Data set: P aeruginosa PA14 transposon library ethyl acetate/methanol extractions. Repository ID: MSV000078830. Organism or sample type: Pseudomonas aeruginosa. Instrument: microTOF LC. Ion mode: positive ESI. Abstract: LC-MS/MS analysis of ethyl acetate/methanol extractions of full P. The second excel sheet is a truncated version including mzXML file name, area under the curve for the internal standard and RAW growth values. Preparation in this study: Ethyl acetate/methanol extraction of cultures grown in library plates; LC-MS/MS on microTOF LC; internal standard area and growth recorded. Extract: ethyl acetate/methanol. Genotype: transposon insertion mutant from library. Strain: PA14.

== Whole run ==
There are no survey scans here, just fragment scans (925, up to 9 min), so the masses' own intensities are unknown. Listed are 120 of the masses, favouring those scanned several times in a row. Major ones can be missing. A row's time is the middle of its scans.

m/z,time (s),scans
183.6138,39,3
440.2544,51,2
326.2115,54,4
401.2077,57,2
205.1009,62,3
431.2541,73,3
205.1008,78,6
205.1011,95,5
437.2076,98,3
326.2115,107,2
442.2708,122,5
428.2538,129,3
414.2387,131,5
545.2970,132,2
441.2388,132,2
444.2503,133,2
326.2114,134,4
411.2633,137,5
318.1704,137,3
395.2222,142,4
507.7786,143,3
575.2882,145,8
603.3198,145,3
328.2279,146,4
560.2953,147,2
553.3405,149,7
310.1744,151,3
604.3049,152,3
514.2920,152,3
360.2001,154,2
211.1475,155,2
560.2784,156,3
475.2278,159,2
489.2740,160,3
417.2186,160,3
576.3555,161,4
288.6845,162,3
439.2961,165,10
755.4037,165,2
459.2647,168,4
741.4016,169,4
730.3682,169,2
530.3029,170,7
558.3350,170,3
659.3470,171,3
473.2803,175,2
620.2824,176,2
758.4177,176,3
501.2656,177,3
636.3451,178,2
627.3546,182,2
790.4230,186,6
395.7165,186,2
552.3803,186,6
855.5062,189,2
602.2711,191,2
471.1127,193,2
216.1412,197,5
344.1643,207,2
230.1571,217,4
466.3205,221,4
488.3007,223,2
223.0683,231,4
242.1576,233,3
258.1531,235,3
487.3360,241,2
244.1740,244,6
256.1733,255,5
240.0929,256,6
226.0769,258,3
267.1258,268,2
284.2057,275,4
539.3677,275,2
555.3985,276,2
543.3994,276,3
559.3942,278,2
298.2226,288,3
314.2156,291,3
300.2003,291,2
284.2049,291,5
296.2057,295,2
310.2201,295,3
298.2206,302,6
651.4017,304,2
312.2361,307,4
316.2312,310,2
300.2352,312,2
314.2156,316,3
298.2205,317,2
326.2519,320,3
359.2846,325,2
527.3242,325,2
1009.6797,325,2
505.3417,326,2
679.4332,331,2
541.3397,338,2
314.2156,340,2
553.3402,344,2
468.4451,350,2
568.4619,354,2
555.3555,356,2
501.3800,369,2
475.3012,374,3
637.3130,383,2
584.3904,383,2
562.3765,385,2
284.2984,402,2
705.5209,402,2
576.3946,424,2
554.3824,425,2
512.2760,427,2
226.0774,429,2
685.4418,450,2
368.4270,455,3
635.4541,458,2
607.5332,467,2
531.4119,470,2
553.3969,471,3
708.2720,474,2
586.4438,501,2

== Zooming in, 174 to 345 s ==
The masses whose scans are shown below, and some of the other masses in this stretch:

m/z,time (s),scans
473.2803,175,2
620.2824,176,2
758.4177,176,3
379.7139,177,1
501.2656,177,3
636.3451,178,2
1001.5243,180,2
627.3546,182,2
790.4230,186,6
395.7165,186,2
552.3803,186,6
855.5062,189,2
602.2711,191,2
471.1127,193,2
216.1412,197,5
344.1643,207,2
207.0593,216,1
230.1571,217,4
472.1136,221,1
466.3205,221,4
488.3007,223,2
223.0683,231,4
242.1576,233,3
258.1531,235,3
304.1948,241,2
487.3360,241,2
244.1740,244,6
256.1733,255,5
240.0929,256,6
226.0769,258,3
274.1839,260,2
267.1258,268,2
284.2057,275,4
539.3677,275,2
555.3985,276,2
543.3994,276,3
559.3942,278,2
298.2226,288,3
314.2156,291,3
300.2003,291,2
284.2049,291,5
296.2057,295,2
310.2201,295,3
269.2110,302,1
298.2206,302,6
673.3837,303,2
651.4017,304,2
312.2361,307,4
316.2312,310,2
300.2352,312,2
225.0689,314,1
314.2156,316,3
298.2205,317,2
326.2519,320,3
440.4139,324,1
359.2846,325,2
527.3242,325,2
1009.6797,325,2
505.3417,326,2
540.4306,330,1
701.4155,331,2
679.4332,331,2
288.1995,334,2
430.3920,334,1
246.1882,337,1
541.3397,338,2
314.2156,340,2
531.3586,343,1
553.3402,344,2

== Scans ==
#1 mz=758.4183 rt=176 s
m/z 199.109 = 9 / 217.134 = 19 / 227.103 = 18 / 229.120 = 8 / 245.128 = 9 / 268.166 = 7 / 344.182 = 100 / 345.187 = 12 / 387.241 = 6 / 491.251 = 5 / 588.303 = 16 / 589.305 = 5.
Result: Likely formula C37H55N7O10 ([M+H]+, ion C37H56N7O10+). Class: Carboxylic acids and derivatives.
Possible structures for C37H55N7O10 [M+H]+ (probability):
CC(NC(=O)C(N)C(C)C)C(=O)N1CCCC1C(=O)NC(Cc1ccccc1)C(=O)N1CCCC1C(=O)NC(CCC(=O)O)C(=O)NC(C(=O)O)C(C)C (in silico): 0.22
something else: 0.78
Annotated peaks:
199.109 C9H15N2O3+
217.134 C13H17N2O+
245.128 C14H17N2O2+
268.166 C13H22N3O3+

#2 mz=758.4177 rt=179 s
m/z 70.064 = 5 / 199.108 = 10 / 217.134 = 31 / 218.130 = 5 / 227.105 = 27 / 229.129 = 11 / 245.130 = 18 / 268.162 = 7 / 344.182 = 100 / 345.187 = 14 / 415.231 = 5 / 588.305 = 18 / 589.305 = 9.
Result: Likely formula C37H55N7O10 ([M+H]+, ion C37H56N7O10+). Class: Carboxylic acids and derivatives.
Possible structures for C37H55N7O10 [M+H]+ (probability):
CC(NC(=O)C(N)C(C)C)C(=O)N1CCCC1C(=O)NC(Cc1ccccc1)C(=O)N1CCCC1C(=O)NC(CCC(=O)O)C(=O)NC(C(=O)O)C(C)C (in silico): 0.22
something else: 0.78
Annotated peaks:
70.064 C4H8N+
199.108 C9H15N2O3+
217.134 C13H17N2O+
229.129 C9H17N4O3+

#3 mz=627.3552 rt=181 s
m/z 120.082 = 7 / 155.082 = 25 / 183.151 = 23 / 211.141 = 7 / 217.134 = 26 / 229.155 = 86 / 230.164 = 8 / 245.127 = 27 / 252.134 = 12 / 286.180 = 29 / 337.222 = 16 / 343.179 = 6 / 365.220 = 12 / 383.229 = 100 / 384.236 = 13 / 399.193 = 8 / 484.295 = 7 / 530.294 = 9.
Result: Tentatively Isoleucine, L-prolyl-phenylalanyl-prolylglycyl-prolyl-, CCC(C)C(NC(=O)C1CCCN1C(=O)CNC(=O)C1CCCN1C(=O)C(Cc1ccccc1)NC(=O)C1CCCN1)C(=O)O or a related isomer (C32H46N6O7, [M+H]+). Class: Polypeptides.
Annotated peaks:
120.082 C8H10N+
155.082 C7H11N2O2+
183.151 C10H19N2O+
211.141 C6H19N4O4+
217.134 C13H17N2O+
229.155 C11H21N2O3+
230.164 C14H20N3+
252.134 C12H18N3O3+
286.180 C18H24NO2+
399.193 C22H27N2O5+
530.294 C27H40N5O6+ (loss of C5H7NO)

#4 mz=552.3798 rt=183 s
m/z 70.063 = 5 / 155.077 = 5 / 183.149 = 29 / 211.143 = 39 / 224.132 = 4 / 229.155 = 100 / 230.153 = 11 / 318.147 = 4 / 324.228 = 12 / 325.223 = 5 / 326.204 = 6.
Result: Likely formula C28H49N5O6 ([M+H]+, ion C28H50N5O6+).
Possible structures for C28H49N5O6 [M+H]+ (probability):
CC(C)CC(N)C(=O)N1CCCC1C(=O)NC(CC(C)C)C(=O)N1CCCC1C(=O)NC(CC(C)C)C(=O)O: 0.15
CCC(C)C(N)C(=O)N1CCCC1C(=O)NC(C(=O)N1CCCC1C(=O)NC(C(=O)O)C(C)CC)C(C)CC (in silico): 0.03
something else: 0.82
Annotated peaks:
183.149 C10H19N2O+
211.143 C11H19N2O2+
229.155 C11H21N2O3+
230.153 C15H20NO+
325.223 C16H29N4O3+

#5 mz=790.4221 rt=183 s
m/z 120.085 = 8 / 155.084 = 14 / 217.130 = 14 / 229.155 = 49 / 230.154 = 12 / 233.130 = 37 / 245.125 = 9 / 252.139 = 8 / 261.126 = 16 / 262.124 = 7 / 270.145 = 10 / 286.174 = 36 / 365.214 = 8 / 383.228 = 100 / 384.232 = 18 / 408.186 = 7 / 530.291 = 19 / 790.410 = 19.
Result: Tentatively CCC(C)C(NC(=O)C1CCCN1C(=O)CNC(=O)C1CCCN1C(=O)C(Cc1ccccc1)NC(=O)C1CCCN1C(=O)C(N)Cc1ccc(O)cc1)C(=O)O or a related isomer (C41H55N7O9, [M+H]+). A better scan would help confirm this.
Annotated peaks:
155.084 C12H11+
217.130 C8H17N4O3+
229.155 C11H21N2O3+
230.154 C15H20NO+
233.130 C13H17N2O2+
245.125 C9H17N4O4+
790.410 C41H56N7O9+ (precursor)

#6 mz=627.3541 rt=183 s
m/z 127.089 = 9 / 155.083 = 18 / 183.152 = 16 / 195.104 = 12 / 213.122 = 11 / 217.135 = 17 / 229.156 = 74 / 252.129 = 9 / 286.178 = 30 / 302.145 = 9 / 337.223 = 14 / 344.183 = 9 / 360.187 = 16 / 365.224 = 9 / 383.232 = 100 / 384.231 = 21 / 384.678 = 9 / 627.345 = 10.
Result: Tentatively Isoleucine, L-prolyl-phenylalanyl-prolylglycyl-prolyl-, CCC(C)C(NC(=O)C1CCCN1C(=O)CNC(=O)C1CCCN1C(=O)C(Cc1ccccc1)NC(=O)C1CCCN1)C(=O)O or a related isomer (C32H46N6O7, [M+H]+).
Annotated peaks:
155.083 C7H11N2O2+
213.122 C10H17N2O3+
217.135 C13H17N2O+
229.156 C11H21N2O3+
252.129 C7H18N5O5+
302.145 C11H20N5O5+
360.187 C14H26N5O6+
627.345 C32H47N6O7+ (precursor)

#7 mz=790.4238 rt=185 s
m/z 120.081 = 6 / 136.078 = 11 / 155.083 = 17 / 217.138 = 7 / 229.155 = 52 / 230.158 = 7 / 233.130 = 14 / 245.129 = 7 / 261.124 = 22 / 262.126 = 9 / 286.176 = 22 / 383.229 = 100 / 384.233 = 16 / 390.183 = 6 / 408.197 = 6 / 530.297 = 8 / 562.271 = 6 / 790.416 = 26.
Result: Best ion formula, uncertain: C41H56N7O9+. A better scan would help confirm this.
Possible structures for C41H55N7O9 [M+H]+ (probability):
CCC(C)C(NC(=O)C1CCCN1C(=O)CNC(=O)C1CCCN1C(=O)C(Cc1ccccc1)NC(=O)C1CCCN1C(=O)C(N)Cc1ccc(O)cc1)C(=O)O: 0.33
something else: 0.67
Annotated peaks:
120.081 C8H10N+
136.078 C8H10NO+
155.083 C7H11N2O2+
217.138 C7H17N6O2+
229.155 C11H21N2O3+
245.129 C14H17N2O2+
261.124 C14H17N2O3+
790.416 C41H56N7O9+ (precursor)

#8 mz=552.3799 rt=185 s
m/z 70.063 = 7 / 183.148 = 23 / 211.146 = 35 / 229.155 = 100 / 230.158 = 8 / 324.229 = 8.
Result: Likely formula C28H49N5O6 ([M+H]+, ion C28H50N5O6+).
Possible structures for C28H49N5O6 [M+H]+ (probability):
CC(C)CC(N)C(=O)N1CCCC1C(=O)NC(CC(C)C)C(=O)N1CCCC1C(=O)NC(CC(C)C)C(=O)O: 0.15
CCC(C)C(N)C(=O)N1CCCC1C(=O)NC(C(=O)N1CCCC1C(=O)NC(C(=O)O)C(C)CC)C(C)CC (in silico): 0.03
something else: 0.82
Annotated peaks:
183.148 C10H19N2O+
229.155 C11H21N2O3+
324.229 C17H30N3O3+

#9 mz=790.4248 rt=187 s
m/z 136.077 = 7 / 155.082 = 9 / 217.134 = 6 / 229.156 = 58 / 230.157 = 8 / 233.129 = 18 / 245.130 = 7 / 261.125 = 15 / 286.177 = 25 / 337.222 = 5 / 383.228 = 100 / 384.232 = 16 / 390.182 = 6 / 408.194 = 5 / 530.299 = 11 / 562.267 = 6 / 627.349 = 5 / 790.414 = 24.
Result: Best ion formula, uncertain: C41H56N7O9+. A better scan would help confirm this.
Possible structures for C41H55N7O9 [M+H]+ (probability):
CCC(C)C(NC(=O)C1CCCN1C(=O)CNC(=O)C1CCCN1C(=O)C(Cc1ccccc1)NC(=O)C1CCCN1C(=O)C(N)Cc1ccc(O)cc1)C(=O)O: 0.30
something else: 0.70
Annotated peaks:
136.077 C8H10NO+
155.082 C7H11N2O2+
217.134 C13H17N2O+
233.129 C13H17N2O2+
790.414 C41H56N7O9+ (precursor)

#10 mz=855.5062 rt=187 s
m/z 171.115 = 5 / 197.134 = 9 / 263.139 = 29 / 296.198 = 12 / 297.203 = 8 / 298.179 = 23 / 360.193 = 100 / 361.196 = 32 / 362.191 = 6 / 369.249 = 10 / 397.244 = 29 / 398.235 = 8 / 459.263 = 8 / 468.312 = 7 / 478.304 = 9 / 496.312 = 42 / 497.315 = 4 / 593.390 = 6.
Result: Best ion formula, uncertain: C43H67N8O10+.
Possible structures for C43H66N8O10 [M+H]+ (probability):
CC(C)C(NC(=O)C(NC(=O)C1CCCN1C(=O)C(N)C(C)O)C(C)C)C(=O)NC(C(=O)N1CCCC1C(=O)N1CCCC1C(=O)NC(Cc1ccccc1)C(=O)O)C(C)C: 0.16
something else: 0.84

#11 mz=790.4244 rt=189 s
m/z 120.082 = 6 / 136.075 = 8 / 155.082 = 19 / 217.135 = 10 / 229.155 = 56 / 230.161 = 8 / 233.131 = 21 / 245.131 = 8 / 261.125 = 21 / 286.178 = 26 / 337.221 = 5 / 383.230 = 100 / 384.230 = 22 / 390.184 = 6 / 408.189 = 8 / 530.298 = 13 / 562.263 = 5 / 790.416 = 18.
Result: Likely CCC(C)C(NC(=O)C1CCCN1C(=O)CNC(=O)C1CCCN1C(=O)C(Cc1ccccc1)NC(=O)C1CCCN1C(=O)C(N)Cc1ccc(O)cc1)C(=O)O or a close isomer (C41H55N7O9, [M+H]+).
Annotated peaks:
120.082 C8H10N+
136.075 C8H10NO+
155.082 C7H11N2O2+
217.135 C13H17N2O+
229.155 C11H21N2O3+
790.416 C41H56N7O9+ (precursor)

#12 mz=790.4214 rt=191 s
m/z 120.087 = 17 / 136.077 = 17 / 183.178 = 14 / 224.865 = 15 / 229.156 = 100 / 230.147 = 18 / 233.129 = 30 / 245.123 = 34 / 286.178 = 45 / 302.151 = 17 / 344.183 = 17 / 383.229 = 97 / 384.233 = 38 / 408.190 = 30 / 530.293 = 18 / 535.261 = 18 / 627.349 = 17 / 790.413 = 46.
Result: Tentatively CCC(C)C(NC(=O)C1CCCN1C(=O)CNC(=O)C1CCCN1C(=O)C(Cc1ccccc1)NC(=O)C1CCCN1C(=O)C(N)Cc1ccc(O)cc1)C(=O)O or a related isomer (C41H55N7O9, [M+H]+).
Annotated peaks:
136.077 C8H10NO+
229.156 C11H21N2O3+
233.129 C13H17N2O2+
790.413 C41H56N7O9+ (precursor)

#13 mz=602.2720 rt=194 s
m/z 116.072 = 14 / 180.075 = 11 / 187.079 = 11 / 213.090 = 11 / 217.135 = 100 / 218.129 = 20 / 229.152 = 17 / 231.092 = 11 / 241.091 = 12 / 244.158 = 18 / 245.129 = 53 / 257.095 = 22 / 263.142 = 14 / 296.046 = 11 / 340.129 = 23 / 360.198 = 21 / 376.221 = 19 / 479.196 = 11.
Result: Likely formula C29H39N5O7S ([M+H]+, ion C29H40N5O7S+). A better scan would help confirm this.
Possible structures for C29H39N5O7S [M+H]+ (probability):
CSCCC(NC(=O)C1CCC(=O)N1)C(=O)N1CCCC1C(=O)NC(Cc1ccccc1)C(=O)N1CCCC1C(=O)O (in silico): 0.16
something else: 0.84
Annotated peaks:
116.072 C5H10NO2+
180.075 C8H10N3O2+
187.079 C9H15O2S+
218.129 C12H16N3O+

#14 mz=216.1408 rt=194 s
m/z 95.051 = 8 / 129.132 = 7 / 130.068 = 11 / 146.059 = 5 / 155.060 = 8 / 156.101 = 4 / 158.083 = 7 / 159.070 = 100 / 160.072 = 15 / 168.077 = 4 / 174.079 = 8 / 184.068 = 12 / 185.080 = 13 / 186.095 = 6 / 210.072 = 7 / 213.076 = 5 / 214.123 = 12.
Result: Best ion formula, uncertain: C14H18NO+. A better scan would help confirm this. Some main peaks are unassigned, so the spectrum may be mixed.

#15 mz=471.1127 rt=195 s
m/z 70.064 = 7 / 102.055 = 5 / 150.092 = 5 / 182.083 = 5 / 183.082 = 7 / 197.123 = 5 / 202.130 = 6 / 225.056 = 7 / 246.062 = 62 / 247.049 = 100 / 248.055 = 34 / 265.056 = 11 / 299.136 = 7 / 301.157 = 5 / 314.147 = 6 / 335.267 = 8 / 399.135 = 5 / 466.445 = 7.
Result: Best ion formula, uncertain: C26H16N4NaO4+. A better scan would help confirm this.
Annotated peaks:
225.056 C14H9O3+

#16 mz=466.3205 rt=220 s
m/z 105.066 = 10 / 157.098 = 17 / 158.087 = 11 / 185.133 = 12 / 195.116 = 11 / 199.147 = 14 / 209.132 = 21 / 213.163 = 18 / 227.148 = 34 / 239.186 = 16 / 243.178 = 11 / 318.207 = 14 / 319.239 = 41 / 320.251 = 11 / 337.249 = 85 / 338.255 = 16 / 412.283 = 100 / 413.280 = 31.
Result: Tentatively glycocholic acid, CC(CCC(=O)NCC(=O)O)C1CCC2C3C(O)CC4CC(O)CCC4(C)C3CC(O)C12C (C26H43NO6, [M+H]+). Class: Steroids and steroid derivatives.
Possible structures for C26H43NO6 [M+H]+ (probability):
glycocholic acid, CC(CCC(=O)NCC(=O)O)C1CCC2C3C(O)CC4CC(O)CCC4(C)C3CC(O)C12C: 0.64
CC(CCC(=O)NCC(=O)O)C1CCC2C3(O)CCC4CC(O)CCC4(C)C3CC(O)C12C: 0.09
CC(CCC(=O)O)C1CCC2C3C(O)CC4CC(O)CC(C(=O)CN)C4(C)C3CC(O)C12C: 0.04
CC(CCC(=O)NCC(=O)O)C1CCC2C3CC(O)C4CC(O)CCC4(C)C3CC(O)C12C: 0.03
something else: 0.20
Annotated peaks:
185.133 C14H17+
195.116 C15H15+
199.147 C15H19+
209.132 C16H17+
213.163 C16H21+
318.207 C19H28NO3+
319.239 C24H31+
337.249 C24H33O+
412.283 C26H38NO3+ (loss of 3 H2O)

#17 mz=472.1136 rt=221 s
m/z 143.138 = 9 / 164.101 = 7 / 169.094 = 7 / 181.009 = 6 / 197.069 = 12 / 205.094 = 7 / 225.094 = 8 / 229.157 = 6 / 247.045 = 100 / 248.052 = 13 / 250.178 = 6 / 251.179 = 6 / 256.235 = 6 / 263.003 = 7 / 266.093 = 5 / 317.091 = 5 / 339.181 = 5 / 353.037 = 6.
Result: Best ion formula, uncertain: C26H16N4NaO4+. The selected precursor is its M+1 isotope peak.

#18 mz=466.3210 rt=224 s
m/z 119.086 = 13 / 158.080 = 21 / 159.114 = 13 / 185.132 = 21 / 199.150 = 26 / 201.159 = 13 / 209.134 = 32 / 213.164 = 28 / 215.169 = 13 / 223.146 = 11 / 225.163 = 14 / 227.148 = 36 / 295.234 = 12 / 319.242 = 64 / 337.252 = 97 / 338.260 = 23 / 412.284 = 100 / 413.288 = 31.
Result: Tentatively glycocholic acid, CC(CCC(=O)NCC(=O)O)C1CCC2C3C(O)CC4CC(O)CCC4(C)C3CC(O)C12C (C26H43NO6, [M+H]+). Class: Steroids and steroid derivatives.
Possible structures for C26H43NO6 [M+H]+ (probability):
glycocholic acid, CC(CCC(=O)NCC(=O)O)C1CCC2C3C(O)CC4CC(O)CCC4(C)C3CC(O)C12C: 0.55
CC(CCC(=O)NCC(=O)O)C1CCC2C3(O)CCC4CC(O)CCC4(C)C3CC(O)C12C: 0.06
something else: 0.39
Annotated peaks:
119.086 C9H11+
158.080 C7H12NO3+
185.132 C14H17+
199.150 C15H19+
209.134 C16H17+
213.164 C16H21+
223.146 C17H19+
225.163 C17H21+
319.242 C24H31+
337.252 C24H33O+
412.284 C26H38NO3+ (loss of 3 H2O)

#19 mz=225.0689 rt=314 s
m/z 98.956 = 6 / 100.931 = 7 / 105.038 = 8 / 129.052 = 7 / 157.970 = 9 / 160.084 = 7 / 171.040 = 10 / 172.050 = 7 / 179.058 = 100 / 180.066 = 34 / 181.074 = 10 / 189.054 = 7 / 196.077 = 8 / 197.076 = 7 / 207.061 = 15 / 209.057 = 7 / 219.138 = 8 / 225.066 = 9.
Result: Tentatively phenazine-1-carboxylic acid, O=C(O)c1cccc2nc3ccccc3nc12 (C13H8N2O2, [M+H]+). A better scan would help confirm this.
Possible structures for C13H8N2O2 [M+H]+ (probability):
phenazine-1-carboxylic acid, O=C(O)c1cccc2nc3ccccc3nc12: 0.63
something else: 0.37
Annotated peaks:
179.058 C12H7N2+ (loss of CH2O2)
225.066 C13H9N2O2+ (precursor)

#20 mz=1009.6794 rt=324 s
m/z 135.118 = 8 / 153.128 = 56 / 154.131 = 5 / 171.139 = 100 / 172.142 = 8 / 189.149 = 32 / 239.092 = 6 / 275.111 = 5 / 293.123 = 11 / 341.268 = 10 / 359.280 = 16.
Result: Tentatively Rha-C10-C10, CCCCCCCC(CC(=O)O)OC(=O)CC(CCCCCCC)OC1OC(C)C(O)C(O)C1O or a related isomer (C26H48O9, [2M+H]+). Another ion of the same compound would help confirm this.
Annotated peaks:
135.118 C10H15+
153.128 C10H17O+
171.139 C10H19O2+
189.149 C10H21O3+
239.092 C12H15O5+
275.111 C12H19O7+
293.123 C12H21O8+
341.268 C20H37O4+
359.280 C20H39O5+

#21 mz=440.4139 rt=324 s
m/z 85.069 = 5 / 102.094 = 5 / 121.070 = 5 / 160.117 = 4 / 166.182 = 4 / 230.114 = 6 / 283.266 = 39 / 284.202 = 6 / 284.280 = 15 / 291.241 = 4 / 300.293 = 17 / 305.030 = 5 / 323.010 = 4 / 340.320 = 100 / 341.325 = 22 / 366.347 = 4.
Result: Likely formula C27H53NO3 ([M+H]+, ion C27H54NO3+).
Possible structures for C27H53NO3 [M+H]+ (probability):
CCCCCCCCCCCCCCCC(=O)OCCN1C(C)(C)CC(O)CC1(C)C (in silico): 0.22
something else: 0.78
Annotated peaks:
283.266 C18H35O2+
300.293 C18H38NO2+
340.320 C21H42NO2+

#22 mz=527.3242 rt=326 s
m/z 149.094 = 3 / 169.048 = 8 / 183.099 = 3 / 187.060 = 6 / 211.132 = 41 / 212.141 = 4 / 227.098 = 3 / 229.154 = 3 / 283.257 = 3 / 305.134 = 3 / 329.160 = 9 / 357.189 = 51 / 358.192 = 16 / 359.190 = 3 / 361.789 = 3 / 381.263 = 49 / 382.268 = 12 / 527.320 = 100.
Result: Likely Rha-C10-C10, CCCCCCCC(CC(=O)O)OC(=O)CC(CCCCCCC)OC1OC(C)C(O)C(O)C1O or a close isomer (C26H48O9, [M+Na]+). Class: Fatty Acyls.
Annotated peaks:
149.094 C8H14NaO+
183.099 C8H16NaO3+
187.060 C8H11O5+
229.154 C14H22NaO+
527.320 C26H48NaO9+ (precursor)

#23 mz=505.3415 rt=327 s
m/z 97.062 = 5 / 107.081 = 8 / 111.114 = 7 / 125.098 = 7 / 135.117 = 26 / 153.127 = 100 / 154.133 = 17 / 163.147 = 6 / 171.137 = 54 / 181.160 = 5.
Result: Elutes with scan 22, and the two masses fit one molecule, C26H48O9, as [M+Na]+ there and [M+H]+ here. Likely Rha-C10-C10, CCCCCCCC(CC(=O)O)OC(=O)CC(CCCCCCC)OC1OC(C)C(O)C(O)C1O or a close isomer (C26H48O9, [M+H]+).
Annotated peaks:
125.098 C8H13O+
135.117 C10H15+
153.127 C10H17O+
163.147 C12H19+
171.137 C10H19O2+
181.160 C12H21O+

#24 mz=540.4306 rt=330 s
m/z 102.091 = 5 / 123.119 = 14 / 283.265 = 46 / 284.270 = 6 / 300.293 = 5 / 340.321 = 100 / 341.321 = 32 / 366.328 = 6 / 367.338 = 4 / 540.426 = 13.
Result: Likely formula C31H57NO6 ([M+H]+, ion C31H58NO6+). Class: Fatty Acyls.
Possible structures for C31H57NO6 [M+H]+ (probability):
CCCCCCCCCCCCCCCC(=O)OCCN1C(C)(C)CC(OC(=O)CCC(=O)O)CC1(C)C (in silico): 0.23
something else: 0.77
Annotated peaks:
102.091 C5H12NO+
123.119 C9H15+
283.265 C18H35O2+
300.293 C18H38NO2+
340.321 C21H42NO2+
540.426 C31H58NO6+ (precursor)

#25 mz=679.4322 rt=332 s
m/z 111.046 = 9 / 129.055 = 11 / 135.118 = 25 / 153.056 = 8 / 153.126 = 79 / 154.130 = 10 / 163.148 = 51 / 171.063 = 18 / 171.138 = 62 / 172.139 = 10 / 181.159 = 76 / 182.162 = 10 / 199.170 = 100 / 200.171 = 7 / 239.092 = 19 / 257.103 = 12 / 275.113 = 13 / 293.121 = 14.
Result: Tentatively CCCCCCCCCC(CC(=O)OC(CCCCCCC)CC(=O)O)OC1OC(C)C(O)C(O)C1OC1OC(C)C(O)C(O)C1O or a related isomer (C34H62O13, [M+H]+).
Possible structures for C34H62O13 [M+H]+ (probability):
CCCCCCCCCC(CC(=O)OC(CCCCCCC)CC(=O)O)OC1OC(C)C(O)C(O)C1OC1OC(C)C(O)C(O)C1O: 0.18
CCCCCCCCCC(CC(=O)O)OC(=O)CC(CCCCCCC)OC1OC(C)C(O)C(O)C1OC1OC(C)C(O)C(O)C1O: 0.14
something else: 0.68
Annotated peaks:
111.046 C6H7O2+
129.055 C6H9O3+
135.118 C10H15+
153.056 C8H9O3+
153.126 C10H17O+
163.148 C12H19+
171.138 C10H19O2+
181.159 C12H21O+
199.170 C12H23O2+
239.092 C12H15O5+
257.103 C12H17O6+
275.113 C12H19O7+
293.121 C12H21O8+

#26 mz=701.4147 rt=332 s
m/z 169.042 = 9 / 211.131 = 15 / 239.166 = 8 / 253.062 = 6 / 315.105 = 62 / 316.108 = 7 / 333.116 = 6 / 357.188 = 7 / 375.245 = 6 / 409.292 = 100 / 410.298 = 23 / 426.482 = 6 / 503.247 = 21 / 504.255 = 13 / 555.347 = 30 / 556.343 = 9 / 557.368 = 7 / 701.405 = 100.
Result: Appears at about the same time as scan 25, and the two masses fit one molecule, C34H62O13, as [M+H]+ there and [M+Na]+ here. From this scan alone: Tentatively CCCCCCCCCC(CC(=O)O)OC(=O)CC(CCCCCCC)OC1OC(C)C(O)C(O)C1OC1OC(C)C(O)C(O)C1O or a related isomer (C34H62O13, [M+Na]+). Class: Fatty Acyls.
Possible structures for C34H62O13 [M+Na]+ (probability):
CCCCCCCCCC(CC(=O)O)OC(=O)CC(CCCCCCC)OC1OC(C)C(O)C(O)C1OC1OC(C)C(O)C(O)C1O: 0.38
something else: 0.62
Annotated peaks:
239.166 C14H23O3+
555.347 C28H52NaO9+
701.405 C34H62NaO13+ (precursor)

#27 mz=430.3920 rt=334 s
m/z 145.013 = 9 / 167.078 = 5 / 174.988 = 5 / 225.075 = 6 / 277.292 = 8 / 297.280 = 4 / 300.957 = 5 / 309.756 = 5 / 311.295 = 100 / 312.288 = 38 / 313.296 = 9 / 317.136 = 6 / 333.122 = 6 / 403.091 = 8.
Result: Tentatively bis(2-hydroxyethyl)-methyl-(2-octadecanoyloxyethyl)azanium, CCCCCCCCCCCCCCCCCC(=O)OCC[N+](C)(CCO)CCO or a related isomer (C25H52NO4, [M]+). A better scan would help confirm this.
Annotated peaks:
297.280 C19H37O2+
311.295 C20H39O2+
312.288 C19H38NO2+

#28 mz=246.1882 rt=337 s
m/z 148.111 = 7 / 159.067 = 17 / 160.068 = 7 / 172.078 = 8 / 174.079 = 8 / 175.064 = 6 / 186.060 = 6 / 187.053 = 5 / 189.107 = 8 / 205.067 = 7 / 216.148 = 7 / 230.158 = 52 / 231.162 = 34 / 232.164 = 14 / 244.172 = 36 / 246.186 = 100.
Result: Best ion formula, uncertain: C16H24NO+. A better scan would help confirm this.

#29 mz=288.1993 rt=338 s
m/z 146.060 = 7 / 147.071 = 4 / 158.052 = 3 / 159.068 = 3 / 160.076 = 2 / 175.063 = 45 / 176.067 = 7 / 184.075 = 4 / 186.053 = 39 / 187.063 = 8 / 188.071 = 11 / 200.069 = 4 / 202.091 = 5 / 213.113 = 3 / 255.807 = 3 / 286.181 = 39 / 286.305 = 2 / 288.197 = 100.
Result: The ion is C18H26NO2+.

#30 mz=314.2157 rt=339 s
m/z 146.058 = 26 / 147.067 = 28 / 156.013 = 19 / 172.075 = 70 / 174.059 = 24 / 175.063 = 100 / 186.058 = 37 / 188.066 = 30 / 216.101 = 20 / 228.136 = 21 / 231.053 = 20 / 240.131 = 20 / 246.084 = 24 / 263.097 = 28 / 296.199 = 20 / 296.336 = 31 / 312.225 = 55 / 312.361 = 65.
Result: Best ion formula, uncertain: C20H28NO2+. A better scan would help confirm this.

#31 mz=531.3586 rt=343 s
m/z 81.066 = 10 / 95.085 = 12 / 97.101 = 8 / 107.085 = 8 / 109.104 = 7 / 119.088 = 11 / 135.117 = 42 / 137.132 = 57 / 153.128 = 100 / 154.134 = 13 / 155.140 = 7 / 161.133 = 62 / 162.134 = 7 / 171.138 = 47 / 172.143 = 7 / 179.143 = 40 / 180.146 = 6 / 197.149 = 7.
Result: Likely formula C28H50O9 ([M+H]+, ion C28H51O9+). Class: Fatty Acyls.
Annotated peaks:
95.085 C7H11+
97.101 C7H13+
107.085 C8H11+
135.117 C10H15+
137.132 C10H17+
153.128 C10H17O+
161.133 C12H17+
171.138 C10H19O2+
179.143 C12H19O+

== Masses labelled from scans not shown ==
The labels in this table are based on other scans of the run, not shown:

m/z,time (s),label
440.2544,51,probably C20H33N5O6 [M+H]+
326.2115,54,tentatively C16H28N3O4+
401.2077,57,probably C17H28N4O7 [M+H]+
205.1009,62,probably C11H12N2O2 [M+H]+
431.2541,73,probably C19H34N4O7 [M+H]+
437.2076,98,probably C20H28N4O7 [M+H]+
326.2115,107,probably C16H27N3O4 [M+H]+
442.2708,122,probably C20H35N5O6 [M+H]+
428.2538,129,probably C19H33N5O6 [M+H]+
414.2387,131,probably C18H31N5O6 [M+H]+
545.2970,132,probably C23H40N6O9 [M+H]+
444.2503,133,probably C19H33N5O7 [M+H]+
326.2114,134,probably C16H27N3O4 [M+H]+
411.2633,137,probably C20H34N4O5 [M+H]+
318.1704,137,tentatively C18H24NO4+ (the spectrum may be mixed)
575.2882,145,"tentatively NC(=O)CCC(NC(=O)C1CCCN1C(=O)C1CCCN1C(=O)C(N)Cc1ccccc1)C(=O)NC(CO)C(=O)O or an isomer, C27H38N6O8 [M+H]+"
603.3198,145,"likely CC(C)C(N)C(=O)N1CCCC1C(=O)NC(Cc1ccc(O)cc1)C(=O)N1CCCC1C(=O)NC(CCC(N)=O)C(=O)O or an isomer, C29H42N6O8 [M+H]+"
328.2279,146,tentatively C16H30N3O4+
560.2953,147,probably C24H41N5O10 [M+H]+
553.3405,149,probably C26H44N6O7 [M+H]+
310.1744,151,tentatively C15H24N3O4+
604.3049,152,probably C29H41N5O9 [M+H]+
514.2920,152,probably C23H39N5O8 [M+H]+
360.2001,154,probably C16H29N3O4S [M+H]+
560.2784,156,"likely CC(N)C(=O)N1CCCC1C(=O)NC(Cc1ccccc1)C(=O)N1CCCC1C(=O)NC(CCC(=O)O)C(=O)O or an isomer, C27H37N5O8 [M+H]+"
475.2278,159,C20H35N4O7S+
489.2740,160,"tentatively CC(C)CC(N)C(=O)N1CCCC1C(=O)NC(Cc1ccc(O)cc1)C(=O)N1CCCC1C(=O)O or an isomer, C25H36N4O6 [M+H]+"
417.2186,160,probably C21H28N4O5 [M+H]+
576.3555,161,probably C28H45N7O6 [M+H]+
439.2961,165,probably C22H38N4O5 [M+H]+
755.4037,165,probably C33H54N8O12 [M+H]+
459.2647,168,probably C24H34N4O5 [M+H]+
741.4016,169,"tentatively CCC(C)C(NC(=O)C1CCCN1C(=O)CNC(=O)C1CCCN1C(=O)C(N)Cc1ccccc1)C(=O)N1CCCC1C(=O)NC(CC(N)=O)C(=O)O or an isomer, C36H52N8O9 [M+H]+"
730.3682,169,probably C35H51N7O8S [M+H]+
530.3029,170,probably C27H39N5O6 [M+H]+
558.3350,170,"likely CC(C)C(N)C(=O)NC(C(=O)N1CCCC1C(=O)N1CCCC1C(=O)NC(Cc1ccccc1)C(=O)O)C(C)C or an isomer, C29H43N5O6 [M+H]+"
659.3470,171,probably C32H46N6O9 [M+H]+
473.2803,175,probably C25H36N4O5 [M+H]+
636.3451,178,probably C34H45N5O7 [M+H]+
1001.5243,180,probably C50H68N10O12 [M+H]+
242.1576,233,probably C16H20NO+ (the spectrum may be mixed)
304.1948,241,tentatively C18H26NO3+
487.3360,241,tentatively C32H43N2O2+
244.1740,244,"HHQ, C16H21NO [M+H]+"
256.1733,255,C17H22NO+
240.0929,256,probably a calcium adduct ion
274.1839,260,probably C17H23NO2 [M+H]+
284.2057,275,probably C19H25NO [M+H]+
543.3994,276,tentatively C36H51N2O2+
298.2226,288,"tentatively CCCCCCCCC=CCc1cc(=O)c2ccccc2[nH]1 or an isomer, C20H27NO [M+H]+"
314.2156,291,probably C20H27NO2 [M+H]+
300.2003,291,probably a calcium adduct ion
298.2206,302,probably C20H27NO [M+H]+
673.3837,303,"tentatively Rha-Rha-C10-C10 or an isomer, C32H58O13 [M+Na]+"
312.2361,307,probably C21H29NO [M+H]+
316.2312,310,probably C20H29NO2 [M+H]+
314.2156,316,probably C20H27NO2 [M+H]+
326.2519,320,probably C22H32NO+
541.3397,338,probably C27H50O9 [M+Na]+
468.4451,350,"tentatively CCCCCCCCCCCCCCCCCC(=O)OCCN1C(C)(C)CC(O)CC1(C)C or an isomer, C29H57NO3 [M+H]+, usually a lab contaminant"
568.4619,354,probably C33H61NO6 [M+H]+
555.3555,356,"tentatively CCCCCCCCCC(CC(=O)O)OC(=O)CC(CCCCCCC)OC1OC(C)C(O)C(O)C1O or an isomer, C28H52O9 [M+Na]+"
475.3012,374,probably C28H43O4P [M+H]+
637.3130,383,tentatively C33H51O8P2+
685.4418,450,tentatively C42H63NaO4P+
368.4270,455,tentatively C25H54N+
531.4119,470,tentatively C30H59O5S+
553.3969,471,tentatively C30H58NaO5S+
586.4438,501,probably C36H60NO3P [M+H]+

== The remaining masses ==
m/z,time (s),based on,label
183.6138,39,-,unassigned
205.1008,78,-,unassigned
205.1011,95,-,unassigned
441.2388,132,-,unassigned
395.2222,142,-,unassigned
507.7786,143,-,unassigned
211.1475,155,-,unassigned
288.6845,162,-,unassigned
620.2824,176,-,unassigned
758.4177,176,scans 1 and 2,probably C37H55N7O10 [M+H]+
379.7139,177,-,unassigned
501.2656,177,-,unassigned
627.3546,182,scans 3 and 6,"tentatively Isoleucine, L-prolyl-phenylalanyl-prolylglycyl-prolyl- or an isomer, C32H46N6O7 [M+H]+"
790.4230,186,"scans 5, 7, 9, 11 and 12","likely CCC(C)C(NC(=O)C1CCCN1C(=O)CNC(=O)C1CCCN1C(=O)C(Cc1ccccc1)NC(=O)C1CCCN1C(=O)C(N)Cc1ccc(O)cc1)C(=O)O or an isomer, C41H55N7O9 [M+H]+"
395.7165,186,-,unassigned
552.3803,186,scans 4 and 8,probably C28H49N5O6 [M+H]+
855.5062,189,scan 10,tentatively C43H67N8O10+
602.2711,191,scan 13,probably C29H39N5O7S [M+H]+
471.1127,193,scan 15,tentatively C26H16N4NaO4+
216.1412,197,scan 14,tentatively C14H18NO+ (the spectrum may be mixed)
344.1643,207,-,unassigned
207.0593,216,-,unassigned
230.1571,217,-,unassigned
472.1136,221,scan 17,perhaps an isotope peak of C26H16N4NaO4+
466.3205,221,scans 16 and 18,"tentatively glycocholic acid, C26H43NO6 [M+H]+"
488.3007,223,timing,probably [M+Na]+ of the molecule that gives 466.3205 (tentatively glycocholic acid)
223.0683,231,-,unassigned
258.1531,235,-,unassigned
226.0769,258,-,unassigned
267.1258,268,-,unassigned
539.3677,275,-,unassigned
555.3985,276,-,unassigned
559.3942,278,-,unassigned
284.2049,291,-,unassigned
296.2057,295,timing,probably [M+H-H2O]+ of the molecule that gives 314.2156 (C20H27NO2)
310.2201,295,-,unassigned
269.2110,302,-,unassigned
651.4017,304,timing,probably [M+H]+ of the molecule that gives 673.3837 (tentatively Rha-Rha-C10-C10 or an isomer)
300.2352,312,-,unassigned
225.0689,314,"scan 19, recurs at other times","tentatively phenazine-1-carboxylic acid, C13H8N2O2 [M+H]+ (perhaps background, or a peak's tail)"
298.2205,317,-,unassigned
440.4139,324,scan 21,probably C27H53NO3 [M+H]+
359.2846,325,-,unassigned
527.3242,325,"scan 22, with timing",probably [M+Na]+ of the molecule that gives 505.3417 (likely Rha-C10-C10 or an isomer)
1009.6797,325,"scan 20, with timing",probably [2M+H]+ of the molecule that gives 505.3417 (likely Rha-C10-C10 or an isomer)
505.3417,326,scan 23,"likely Rha-C10-C10 or an isomer, C26H48O9 [M+H]+"
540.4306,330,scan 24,probably C31H57NO6 [M+H]+
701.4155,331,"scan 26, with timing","tentatively CCCCCCCCCC(CC(=O)O)OC(=O)CC(CCCCCCC)OC1OC(C)C(O)C(O)C1OC1OC(C)C(O)C(O)C1O or an isomer, C34H62O13 [M+Na]+, though it may just be [M+Na]+ of the molecule that gives 679.4332 (C34H62O13)"
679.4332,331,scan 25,"tentatively CCCCCCCCCC(CC(=O)OC(CCCCCCC)CC(=O)O)OC1OC(C)C(O)C(O)C1OC1OC(C)C(O)C(O)C1O or an isomer, C34H62O13 [M+H]+"
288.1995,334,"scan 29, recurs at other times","probably C18H26NO2+ (perhaps background, or a peak's tail)"
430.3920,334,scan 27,"tentatively bis(2-hydroxyethyl)-methyl-(2-octadecanoyloxyethyl)azanium or an isomer, C25H52NO4 [M]+, usually a lab contaminant"
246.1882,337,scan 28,tentatively C16H24NO+
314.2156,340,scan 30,tentatively C20H28NO2+
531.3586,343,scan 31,probably C28H50O9 [M+H]+
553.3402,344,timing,probably [M+Na]+ of the molecule that gives 531.3586 (C28H50O9)
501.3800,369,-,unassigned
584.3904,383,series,"likely a PEG-type polymer or detergent, in a series 44.026 Da apart in neutral mass"
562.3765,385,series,"likely a PEG-type polymer or detergent, in a series 44.026 Da apart in neutral mass"
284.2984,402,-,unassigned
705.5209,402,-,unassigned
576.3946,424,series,"likely a PEG-type polymer or detergent, in a series 44.026 Da apart in neutral mass"
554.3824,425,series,"likely a PEG-type polymer or detergent, in a series 44.026 Da apart in neutral mass"
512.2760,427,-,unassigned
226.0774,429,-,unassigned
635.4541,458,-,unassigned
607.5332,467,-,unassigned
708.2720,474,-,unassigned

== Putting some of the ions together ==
- At 221 s, 2 masses probably come from one molecule, tentatively glycocholic acid (C26H43NO6): 466.3205 [M+H]+ and 488.3007 [M+Na]+.
- At 291 s, 2 masses probably come from one molecule, C20H27NO2: 314.2156 [M+H]+ and 296.2057 [M+H-H2O]+.
- At 303 s, 2 masses probably come from one molecule, tentatively Rha-Rha-C10-C10 or an isomer (C32H58O13): 673.3837 [M+Na]+ and 651.4017 [M+H]+.
- At 326 s, 3 masses probably come from one molecule, likely Rha-C10-C10 or an isomer (C26H48O9): 505.3417 [M+H]+, 527.3242 [M+Na]+ and 1009.6797 [2M+H]+.
- At 343 s, 2 masses probably come from one molecule, C28H50O9: 531.3586 [M+H]+ and 553.3402 [M+Na]+.